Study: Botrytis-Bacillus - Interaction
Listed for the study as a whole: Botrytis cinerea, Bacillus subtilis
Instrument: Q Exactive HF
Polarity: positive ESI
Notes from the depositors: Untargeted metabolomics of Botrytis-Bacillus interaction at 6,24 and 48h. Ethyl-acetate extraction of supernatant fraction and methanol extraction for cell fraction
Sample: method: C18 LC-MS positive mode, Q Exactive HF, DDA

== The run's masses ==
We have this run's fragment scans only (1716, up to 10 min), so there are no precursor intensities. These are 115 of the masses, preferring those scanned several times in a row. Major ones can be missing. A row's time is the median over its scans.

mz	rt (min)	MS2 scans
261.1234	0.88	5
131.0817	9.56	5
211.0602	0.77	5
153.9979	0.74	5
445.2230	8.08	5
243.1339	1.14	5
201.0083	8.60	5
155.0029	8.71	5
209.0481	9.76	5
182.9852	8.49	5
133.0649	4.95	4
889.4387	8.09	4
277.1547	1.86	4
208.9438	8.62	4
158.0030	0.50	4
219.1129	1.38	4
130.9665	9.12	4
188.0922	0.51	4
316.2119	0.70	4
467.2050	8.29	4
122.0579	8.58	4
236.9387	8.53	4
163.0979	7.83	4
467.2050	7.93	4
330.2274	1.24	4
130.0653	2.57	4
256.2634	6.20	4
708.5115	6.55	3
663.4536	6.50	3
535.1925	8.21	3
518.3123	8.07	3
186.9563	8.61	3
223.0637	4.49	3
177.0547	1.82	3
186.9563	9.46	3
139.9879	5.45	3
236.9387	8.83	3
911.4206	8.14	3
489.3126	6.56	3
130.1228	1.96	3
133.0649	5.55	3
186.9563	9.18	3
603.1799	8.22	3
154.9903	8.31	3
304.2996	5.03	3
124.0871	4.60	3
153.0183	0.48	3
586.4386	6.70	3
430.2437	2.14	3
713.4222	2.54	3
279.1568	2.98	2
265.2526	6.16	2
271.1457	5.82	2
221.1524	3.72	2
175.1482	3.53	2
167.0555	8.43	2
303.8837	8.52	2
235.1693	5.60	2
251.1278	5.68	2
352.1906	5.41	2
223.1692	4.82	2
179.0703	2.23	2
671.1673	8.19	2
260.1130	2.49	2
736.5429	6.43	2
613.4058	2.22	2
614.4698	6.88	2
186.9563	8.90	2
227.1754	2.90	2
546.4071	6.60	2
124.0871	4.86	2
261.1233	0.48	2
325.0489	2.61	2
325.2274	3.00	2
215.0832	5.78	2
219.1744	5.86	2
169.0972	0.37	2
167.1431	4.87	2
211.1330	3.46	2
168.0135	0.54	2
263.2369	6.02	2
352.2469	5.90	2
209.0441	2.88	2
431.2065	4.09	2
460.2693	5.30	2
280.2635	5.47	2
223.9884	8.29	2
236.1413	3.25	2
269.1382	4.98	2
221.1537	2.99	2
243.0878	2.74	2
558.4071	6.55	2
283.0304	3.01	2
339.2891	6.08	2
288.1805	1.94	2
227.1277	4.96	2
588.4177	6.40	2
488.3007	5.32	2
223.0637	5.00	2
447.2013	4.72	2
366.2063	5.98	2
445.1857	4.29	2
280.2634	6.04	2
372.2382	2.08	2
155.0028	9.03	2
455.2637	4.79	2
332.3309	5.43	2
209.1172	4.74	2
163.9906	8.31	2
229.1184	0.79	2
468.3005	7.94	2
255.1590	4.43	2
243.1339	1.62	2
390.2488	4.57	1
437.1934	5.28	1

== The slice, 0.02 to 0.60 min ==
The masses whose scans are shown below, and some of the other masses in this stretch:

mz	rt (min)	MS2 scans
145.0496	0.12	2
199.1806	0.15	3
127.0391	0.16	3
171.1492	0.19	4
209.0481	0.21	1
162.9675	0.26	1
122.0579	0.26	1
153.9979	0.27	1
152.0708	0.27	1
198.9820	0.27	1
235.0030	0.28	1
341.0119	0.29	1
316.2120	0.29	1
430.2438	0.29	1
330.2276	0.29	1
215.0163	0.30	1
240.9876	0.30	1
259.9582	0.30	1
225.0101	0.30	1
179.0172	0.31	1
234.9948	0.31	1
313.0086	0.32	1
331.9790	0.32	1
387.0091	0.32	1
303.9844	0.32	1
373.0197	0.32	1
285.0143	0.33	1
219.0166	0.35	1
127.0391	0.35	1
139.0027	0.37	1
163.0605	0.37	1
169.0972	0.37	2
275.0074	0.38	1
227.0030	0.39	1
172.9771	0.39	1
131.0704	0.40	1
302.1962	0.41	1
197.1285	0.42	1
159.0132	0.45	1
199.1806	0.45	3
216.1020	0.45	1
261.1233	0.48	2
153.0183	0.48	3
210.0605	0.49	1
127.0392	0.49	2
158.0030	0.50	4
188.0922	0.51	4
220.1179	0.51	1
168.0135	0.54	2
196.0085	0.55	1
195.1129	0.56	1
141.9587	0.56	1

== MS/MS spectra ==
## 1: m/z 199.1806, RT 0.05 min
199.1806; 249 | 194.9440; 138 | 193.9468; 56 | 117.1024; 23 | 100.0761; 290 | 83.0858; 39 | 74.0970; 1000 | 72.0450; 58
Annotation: Likely formula C11H22N2O ([M+H]+, ion C11H23N2O+). Estimated probability 0.94.
Peaks: 199.1806 C11H23N2O+ precursor; 100.0761 C5H10NO+ (loss of C6H13N); 74.0970 C4H12N+ (loss of C7H11NO); 72.0450 C3H6NO+ (loss of C8H17N)
Ranked candidates for C11H22N2O [M+H]+: 3-cyclohexyl-1,1-diethylurea, CCN(CC)C(=O)NC1CCCCC1, p=0.20; something else, p=0.80

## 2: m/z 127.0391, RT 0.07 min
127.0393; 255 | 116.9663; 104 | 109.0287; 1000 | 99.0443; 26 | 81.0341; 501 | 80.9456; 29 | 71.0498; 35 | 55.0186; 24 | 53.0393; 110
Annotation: The ion is C6H7O3+. Estimated probability 1.00.
Peaks: 127.0393 C6H7O3+ precursor; 109.0287 C6H5O2+ (loss of H2O); 81.0341 C5H5O+ (loss of CH2O2); 53.0393 C4H5+ (loss of C2H2O3)

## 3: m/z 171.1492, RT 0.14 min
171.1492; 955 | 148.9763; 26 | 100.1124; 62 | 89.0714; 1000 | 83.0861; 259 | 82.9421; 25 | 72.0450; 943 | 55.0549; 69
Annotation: Likely formula C9H18N2O ([M+H]+, ion C9H19N2O+). Estimated probability 0.91.
Peaks: 171.1492 C9H19N2O+ precursor; 100.1124 C6H14N+ (loss of C3H5NO); 89.0714 C3H9N2O+ (loss of C6H10); 83.0861 C6H11+ (loss of C3H8N2O); 72.0450 C3H6NO+ (loss of C6H13N); 55.0549 C4H7+ (loss of C5H12N2O)
Ranked candidates for C9H18N2O [M+H]+: 3-Cyclohexyl-1,1-dimethylurea, CN(C)C(=O)NC1CCCCC1, p=0.28; something else, p=0.72

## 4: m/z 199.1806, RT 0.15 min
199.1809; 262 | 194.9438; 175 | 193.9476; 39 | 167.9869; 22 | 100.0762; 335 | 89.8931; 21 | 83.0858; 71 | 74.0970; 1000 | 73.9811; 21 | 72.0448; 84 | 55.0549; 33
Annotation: Likely formula C11H22N2O ([M+H]+, ion C11H23N2O+). Estimated probability 0.95. Class: Organic carbonic acids and derivatives.
Peaks: 199.1809 C11H23N2O+ precursor; 100.0762 C5H10NO+ (loss of C6H13N); 83.0858 C6H11+ (loss of C5H12N2O); 74.0970 C4H12N+ (loss of C7H11NO); 72.0448 C3H6NO+ (loss of C8H17N)
Ranked candidates for C11H22N2O [M+H]+: 3-cyclohexyl-1,1-diethylurea, CCN(CC)C(=O)NC1CCCCC1, p=0.20; something else, p=0.80

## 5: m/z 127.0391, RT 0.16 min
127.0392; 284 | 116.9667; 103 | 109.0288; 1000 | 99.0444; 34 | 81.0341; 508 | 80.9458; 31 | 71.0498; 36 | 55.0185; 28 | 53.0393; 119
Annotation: The ion is C6H7O3+. Estimated probability 1.00.
Peaks: 127.0392 C6H7O3+ precursor; 109.0288 C6H5O2+ (loss of H2O); 81.0341 C5H5O+ (loss of CH2O2); 53.0393 C4H5+ (loss of C2H2O3)

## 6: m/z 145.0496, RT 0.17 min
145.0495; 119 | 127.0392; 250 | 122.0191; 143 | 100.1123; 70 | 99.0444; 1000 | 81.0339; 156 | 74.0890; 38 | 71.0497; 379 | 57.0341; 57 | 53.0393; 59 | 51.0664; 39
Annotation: The ion is C6H9O4+. May be an in-source fragment. Estimated probability 1.00.
Peaks: 145.0495 C6H9O4+ precursor; 127.0392 C6H7O3+ (loss of H2O); 99.0444 C5H7O2+ (loss of CH2O2); 81.0339 C5H5O+ (loss of CH2O2 + H2O); 71.0497 C4H7O+ (loss of C2H2O3); 57.0341 C3H5O+ (loss of C3H4O3); 53.0393 C4H5+ (loss of C2H4O4)

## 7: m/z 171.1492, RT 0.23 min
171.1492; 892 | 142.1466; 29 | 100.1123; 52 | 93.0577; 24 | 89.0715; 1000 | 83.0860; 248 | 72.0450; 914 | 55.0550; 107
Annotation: Likely formula C9H18N2O ([M+H]+, ion C9H19N2O+). Estimated probability 0.90.
Peaks: 171.1492 C9H19N2O+ precursor; 100.1123 C6H14N+ (loss of C3H5NO); 89.0715 C3H9N2O+ (loss of C6H10); 83.0860 C6H11+ (loss of C3H8N2O); 72.0450 C3H6NO+ (loss of C6H13N); 55.0550 C4H7+ (loss of C5H12N2O)
Ranked candidates for C9H18N2O [M+H]+: 3-Cyclohexyl-1,1-dimethylurea, CN(C)C(=O)NC1CCCCC1, p=0.28; something else, p=0.72

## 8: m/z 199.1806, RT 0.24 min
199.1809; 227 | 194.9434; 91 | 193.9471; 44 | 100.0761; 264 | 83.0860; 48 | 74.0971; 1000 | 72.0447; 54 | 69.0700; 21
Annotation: Likely formula C11H22N2O ([M+H]+, ion C11H23N2O+). Estimated probability 0.96. Class: Organic carbonic acids and derivatives.
Peaks: 199.1809 C11H23N2O+ precursor; 100.0761 C5H10NO+ (loss of C6H13N); 83.0860 C6H11+ (loss of C5H12N2O); 74.0971 C4H12N+ (loss of C7H11NO); 72.0447 C3H6NO+ (loss of C8H17N)
Ranked candidates for C11H22N2O [M+H]+: 3-cyclohexyl-1,1-diethylurea, CCN(CC)C(=O)NC1CCCCC1, p=0.20; something else, p=0.80

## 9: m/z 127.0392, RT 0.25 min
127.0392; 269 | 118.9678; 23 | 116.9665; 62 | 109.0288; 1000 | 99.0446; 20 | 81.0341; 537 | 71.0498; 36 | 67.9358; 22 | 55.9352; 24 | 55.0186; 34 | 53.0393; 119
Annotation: The ion is C6H7O3+. Estimated probability 1.00.
Peaks: 127.0392 C6H7O3+ precursor; 109.0288 C6H5O2+ (loss of H2O); 81.0341 C5H5O+ (loss of CH2O2); 53.0393 C4H5+ (loss of C2H2O3)

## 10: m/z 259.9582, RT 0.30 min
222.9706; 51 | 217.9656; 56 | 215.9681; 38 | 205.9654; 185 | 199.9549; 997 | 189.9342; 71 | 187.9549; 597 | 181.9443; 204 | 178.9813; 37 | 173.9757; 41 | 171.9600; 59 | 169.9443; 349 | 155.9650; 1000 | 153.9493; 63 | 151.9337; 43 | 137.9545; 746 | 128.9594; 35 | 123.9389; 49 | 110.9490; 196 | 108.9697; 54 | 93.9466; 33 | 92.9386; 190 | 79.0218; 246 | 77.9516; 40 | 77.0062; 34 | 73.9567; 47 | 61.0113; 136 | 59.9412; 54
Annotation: Reads as inorganic or metal-containing ion. Estimated probability 0.80.

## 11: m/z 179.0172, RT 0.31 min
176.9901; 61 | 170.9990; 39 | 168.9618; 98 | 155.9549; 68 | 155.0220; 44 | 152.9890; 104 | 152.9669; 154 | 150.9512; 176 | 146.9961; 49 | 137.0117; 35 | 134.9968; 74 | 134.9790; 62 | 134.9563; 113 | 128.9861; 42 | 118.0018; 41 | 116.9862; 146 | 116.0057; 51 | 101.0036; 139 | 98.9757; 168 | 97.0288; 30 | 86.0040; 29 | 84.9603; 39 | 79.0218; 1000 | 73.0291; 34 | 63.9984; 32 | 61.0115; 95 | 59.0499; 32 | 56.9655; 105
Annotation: Best ion formula, uncertain: C4H12NaO2S2+. Another ion of the same compound would help confirm this. Estimated probability 0.73.
Peaks: 101.0036 C2H6NaOS+ (loss of C2H6OS); 79.0218 C2H7OS+ (loss of C2H5NaOS); 61.0115 C2H5S+

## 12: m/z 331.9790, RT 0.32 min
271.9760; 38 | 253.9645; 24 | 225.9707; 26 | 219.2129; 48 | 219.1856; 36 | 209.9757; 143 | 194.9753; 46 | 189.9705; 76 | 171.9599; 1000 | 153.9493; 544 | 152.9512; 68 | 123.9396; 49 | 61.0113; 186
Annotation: Reads as inorganic or metal-containing ion. Estimated probability 0.80.

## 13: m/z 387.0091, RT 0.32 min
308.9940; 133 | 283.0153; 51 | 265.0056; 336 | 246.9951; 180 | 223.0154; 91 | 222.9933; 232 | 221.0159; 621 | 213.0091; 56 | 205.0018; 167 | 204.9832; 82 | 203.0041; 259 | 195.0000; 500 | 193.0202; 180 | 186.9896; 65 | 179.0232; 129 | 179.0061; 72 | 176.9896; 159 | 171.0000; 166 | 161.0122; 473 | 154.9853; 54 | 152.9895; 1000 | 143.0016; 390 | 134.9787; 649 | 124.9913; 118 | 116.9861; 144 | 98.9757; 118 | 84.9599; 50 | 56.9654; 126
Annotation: Reads as calcium adduct ion (CaC16H13NO6S+). Estimated probability 0.56.

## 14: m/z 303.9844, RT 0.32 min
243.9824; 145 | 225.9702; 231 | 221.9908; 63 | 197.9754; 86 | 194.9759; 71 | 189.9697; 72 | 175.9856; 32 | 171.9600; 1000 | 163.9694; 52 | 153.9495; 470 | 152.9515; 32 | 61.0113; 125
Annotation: Reads as inorganic or metal-containing ion. Estimated probability 0.65.

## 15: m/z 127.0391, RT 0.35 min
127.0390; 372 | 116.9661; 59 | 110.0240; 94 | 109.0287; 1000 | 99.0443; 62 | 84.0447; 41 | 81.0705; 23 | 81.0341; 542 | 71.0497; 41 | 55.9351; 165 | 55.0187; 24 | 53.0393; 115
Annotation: The ion is C6H7O3+. Estimated probability 1.00.
Peaks: 127.0390 C6H7O3+ precursor; 109.0287 C6H5O2+ (loss of H2O); 99.0443 C5H7O2+ (loss of CO); 81.0341 C5H5O+ (loss of CH2O2); 71.0497 C4H7O+ (loss of C2O2); 53.0393 C4H5+ (loss of C2H2O3)

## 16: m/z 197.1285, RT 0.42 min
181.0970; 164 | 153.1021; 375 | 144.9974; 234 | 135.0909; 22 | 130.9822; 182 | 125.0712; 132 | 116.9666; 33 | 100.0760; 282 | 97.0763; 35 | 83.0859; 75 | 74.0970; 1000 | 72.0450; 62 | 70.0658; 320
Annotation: The ion is C10H17N2O2+. Estimated probability 0.98.
Peaks: 181.0970 C9H13N2O2+ (loss of CH4); 153.1021 C8H13N2O+ (loss of C2H4O); 125.0712 C6H9N2O+ (loss of C4H8O); 100.0760 C5H10NO+ (loss of C5H7NO); 83.0859 C6H11+ (loss of C4H6N2O2); 74.0970 C4H12N+ (loss of C6H5NO2); 72.0450 C3H6NO+ (loss of C7H11NO); 70.0658 C4H8N+ (loss of C6H9NO2)

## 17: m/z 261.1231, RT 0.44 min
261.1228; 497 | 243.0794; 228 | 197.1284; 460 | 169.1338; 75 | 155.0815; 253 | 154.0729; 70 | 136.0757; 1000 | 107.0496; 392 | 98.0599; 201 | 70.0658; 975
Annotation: Putatively cyclo(tyrosyl-prolyl) (C14H16N2O3, [M+H]+): C1CC2C(O)=NC(Cc3ccc(O)cc3)C(=O)N2C1.
Peaks: 261.1228 C14H17N2O3+ precursor; 155.0815 C7H11N2O2+ (piece *C1N=C(O)C2CCCN2C1=O); 136.0757 C8H10NO+ tyrosine immonium; 107.0496 C7H7O+ hydroxybenzyl; 98.0599 C5H8NO+ (loss of C9H9NO2); 70.0658 C4H8N+ pyrrolinium (proline/pyrrolidine immonium)

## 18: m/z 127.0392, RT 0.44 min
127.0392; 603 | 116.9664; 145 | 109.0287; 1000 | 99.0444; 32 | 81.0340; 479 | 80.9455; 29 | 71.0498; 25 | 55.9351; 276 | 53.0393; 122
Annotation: The ion is C6H7O3+. Estimated probability 1.00.
Peaks: 127.0392 C6H7O3+ precursor; 109.0287 C6H5O2+ (loss of H2O); 81.0340 C5H5O+ (loss of CH2O2); 53.0393 C4H5+ (loss of C2H2O3)

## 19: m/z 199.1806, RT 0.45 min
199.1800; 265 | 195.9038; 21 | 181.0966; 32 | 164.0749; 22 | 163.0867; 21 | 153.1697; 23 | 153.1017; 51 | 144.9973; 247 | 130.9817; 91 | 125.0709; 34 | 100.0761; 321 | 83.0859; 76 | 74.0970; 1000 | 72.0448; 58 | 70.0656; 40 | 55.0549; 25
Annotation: Likely formula C11H22N2O ([M+H]+, ion C11H23N2O+). Estimated probability 0.97. Class: Organic carbonic acids and derivatives.
Peaks: 199.1800 C11H23N2O+ precursor; 100.0761 C5H10NO+ (loss of C6H13N); 83.0859 C6H11+ (loss of C5H12N2O); 74.0970 C4H12N+ (loss of C7H11NO); 72.0448 C3H6NO+ (loss of C8H17N); 70.0656 C4H8N+ (loss of C7H15NO)
Ranked candidates for C11H22N2O [M+H]+: 3-cyclohexyl-1,1-diethylurea, CCN(CC)C(=O)NC1CCCCC1, p=0.46; something else, p=0.54

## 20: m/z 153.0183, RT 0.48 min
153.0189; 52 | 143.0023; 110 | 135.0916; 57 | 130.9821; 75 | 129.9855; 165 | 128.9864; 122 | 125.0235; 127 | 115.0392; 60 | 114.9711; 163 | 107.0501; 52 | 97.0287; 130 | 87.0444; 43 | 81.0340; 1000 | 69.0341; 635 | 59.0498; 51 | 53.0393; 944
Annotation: The ion is C7H5O4+. Estimated probability 0.99.
Peaks: 153.0189 C7H5O4+ precursor; 125.0235 C6H5O3+ (loss of CO); 97.0287 C5H5O2+ (loss of C2O2); 81.0340 C5H5O+ (loss of C2O3); 69.0341 C4H5O+ (loss of C3O3); 53.0393 C4H5+ (loss of C3O4)

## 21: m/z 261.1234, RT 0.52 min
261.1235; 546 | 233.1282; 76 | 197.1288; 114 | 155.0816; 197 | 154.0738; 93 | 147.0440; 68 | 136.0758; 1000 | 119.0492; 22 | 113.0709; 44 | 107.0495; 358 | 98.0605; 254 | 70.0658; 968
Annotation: [M+H]+, C14H16N2O3, O=C1C(Cc2ccc(O)cc2)N=C(O)C2CCCN12, cyclo(tyrosyl-prolyl) [level 2]. Class: Carboxylic acids and derivatives.
Peaks: 261.1235 C14H17N2O3+ precursor; 233.1282 C13H17N2O2+ (loss of CO); 155.0816 C7H11N2O2+ (piece *C1N=C(O)C2CCCN2C1=O); 147.0440 C9H7O2+ (loss of C5H10N2O); 136.0758 C8H10NO+ tyrosine immonium; 119.0492 C8H7O+ (loss of C6H10N2O2); 113.0709 C5H9N2O+ (loss of C9H8O2); 107.0495 C7H7O+ hydroxybenzyl; 98.0605 C5H8NO+ (loss of C9H9NO2); 70.0658 C4H8N+ pyrrolinium (proline/pyrrolidine immonium)

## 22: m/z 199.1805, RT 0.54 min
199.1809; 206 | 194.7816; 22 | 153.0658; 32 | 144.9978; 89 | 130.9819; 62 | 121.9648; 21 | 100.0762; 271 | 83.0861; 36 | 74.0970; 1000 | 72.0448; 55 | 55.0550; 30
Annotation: Likely formula C11H22N2O ([M+H]+, ion C11H23N2O+). Estimated probability 0.95. Class: Organic carbonic acids and derivatives.
Peaks: 199.1809 C11H23N2O+ precursor; 100.0762 C5H10NO+ (loss of C6H13N); 74.0970 C4H12N+ (loss of C7H11NO); 72.0448 C3H6NO+ (loss of C8H17N)
Ranked candidates for C11H22N2O [M+H]+: 3-cyclohexyl-1,1-diethylurea, CCN(CC)C(=O)NC1CCCCC1, p=0.20; something else, p=0.80

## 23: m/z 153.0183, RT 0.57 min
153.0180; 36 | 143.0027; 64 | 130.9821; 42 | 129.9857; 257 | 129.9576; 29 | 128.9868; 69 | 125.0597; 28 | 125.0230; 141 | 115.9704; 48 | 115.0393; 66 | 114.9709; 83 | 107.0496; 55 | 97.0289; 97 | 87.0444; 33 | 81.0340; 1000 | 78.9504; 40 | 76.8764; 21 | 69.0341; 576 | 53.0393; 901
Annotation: The ion is C7H5O4+. Estimated probability 0.99.
Peaks: 153.0180 C7H5O4+ precursor; 125.0230 C6H5O3+ (loss of CO); 97.0289 C5H5O2+ (loss of C2O2); 81.0340 C5H5O+ (loss of C2O3); 69.0341 C4H5O+ (loss of C3O3); 53.0393 C4H5+ (loss of C3O4)

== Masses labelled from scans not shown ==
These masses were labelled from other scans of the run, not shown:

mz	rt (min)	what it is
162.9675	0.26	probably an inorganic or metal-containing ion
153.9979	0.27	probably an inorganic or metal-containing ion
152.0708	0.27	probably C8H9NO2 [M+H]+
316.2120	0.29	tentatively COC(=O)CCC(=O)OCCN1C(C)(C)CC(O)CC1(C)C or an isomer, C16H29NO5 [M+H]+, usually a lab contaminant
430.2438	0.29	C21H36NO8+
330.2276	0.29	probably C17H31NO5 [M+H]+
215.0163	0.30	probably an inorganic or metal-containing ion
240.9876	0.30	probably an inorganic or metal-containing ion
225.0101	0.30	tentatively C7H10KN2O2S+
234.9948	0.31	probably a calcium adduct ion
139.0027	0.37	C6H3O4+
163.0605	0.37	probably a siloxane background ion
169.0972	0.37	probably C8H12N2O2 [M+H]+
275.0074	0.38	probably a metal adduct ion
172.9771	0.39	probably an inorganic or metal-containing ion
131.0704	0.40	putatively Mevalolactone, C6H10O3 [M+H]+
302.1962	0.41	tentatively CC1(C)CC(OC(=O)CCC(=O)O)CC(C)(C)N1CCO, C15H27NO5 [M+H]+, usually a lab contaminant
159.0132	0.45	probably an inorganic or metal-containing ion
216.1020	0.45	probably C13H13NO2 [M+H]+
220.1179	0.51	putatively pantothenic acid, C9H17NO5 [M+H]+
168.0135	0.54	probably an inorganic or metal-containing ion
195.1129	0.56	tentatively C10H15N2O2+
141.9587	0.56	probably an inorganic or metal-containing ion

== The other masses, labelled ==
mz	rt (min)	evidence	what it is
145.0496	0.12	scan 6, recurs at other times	C6H9O4+ (perhaps background, or a peak's tail)
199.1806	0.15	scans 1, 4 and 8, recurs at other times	probably C11H22N2O [M+H]+ (perhaps background, or a peak's tail)
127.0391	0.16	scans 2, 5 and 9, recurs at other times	C6H7O3+ (perhaps background, or a peak's tail)
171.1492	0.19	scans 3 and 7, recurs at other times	probably C9H18N2O [M+H]+ (perhaps background, or a peak's tail)
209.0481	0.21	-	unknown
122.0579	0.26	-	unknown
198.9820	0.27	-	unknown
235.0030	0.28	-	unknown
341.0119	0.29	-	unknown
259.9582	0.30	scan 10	probably an inorganic or metal-containing ion
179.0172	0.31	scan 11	tentatively C4H12NaO2S2+
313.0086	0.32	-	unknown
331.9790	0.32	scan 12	probably an inorganic or metal-containing ion
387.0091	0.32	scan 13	probably a calcium adduct ion
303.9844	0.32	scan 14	probably an inorganic or metal-containing ion
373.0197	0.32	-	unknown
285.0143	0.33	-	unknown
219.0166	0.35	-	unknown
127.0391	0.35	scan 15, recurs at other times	C6H7O3+ (perhaps background, or a peak's tail)
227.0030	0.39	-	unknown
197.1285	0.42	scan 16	C10H17N2O2+
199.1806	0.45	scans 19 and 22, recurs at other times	probably C11H22N2O [M+H]+ (perhaps background, or a peak's tail)
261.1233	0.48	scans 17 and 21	putatively cyclo(tyrosyl-prolyl), C14H16N2O3 [M+H]+
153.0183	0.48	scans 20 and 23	C7H5O4+
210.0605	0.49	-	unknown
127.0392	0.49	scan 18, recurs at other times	C6H7O3+ (perhaps background, or a peak's tail)
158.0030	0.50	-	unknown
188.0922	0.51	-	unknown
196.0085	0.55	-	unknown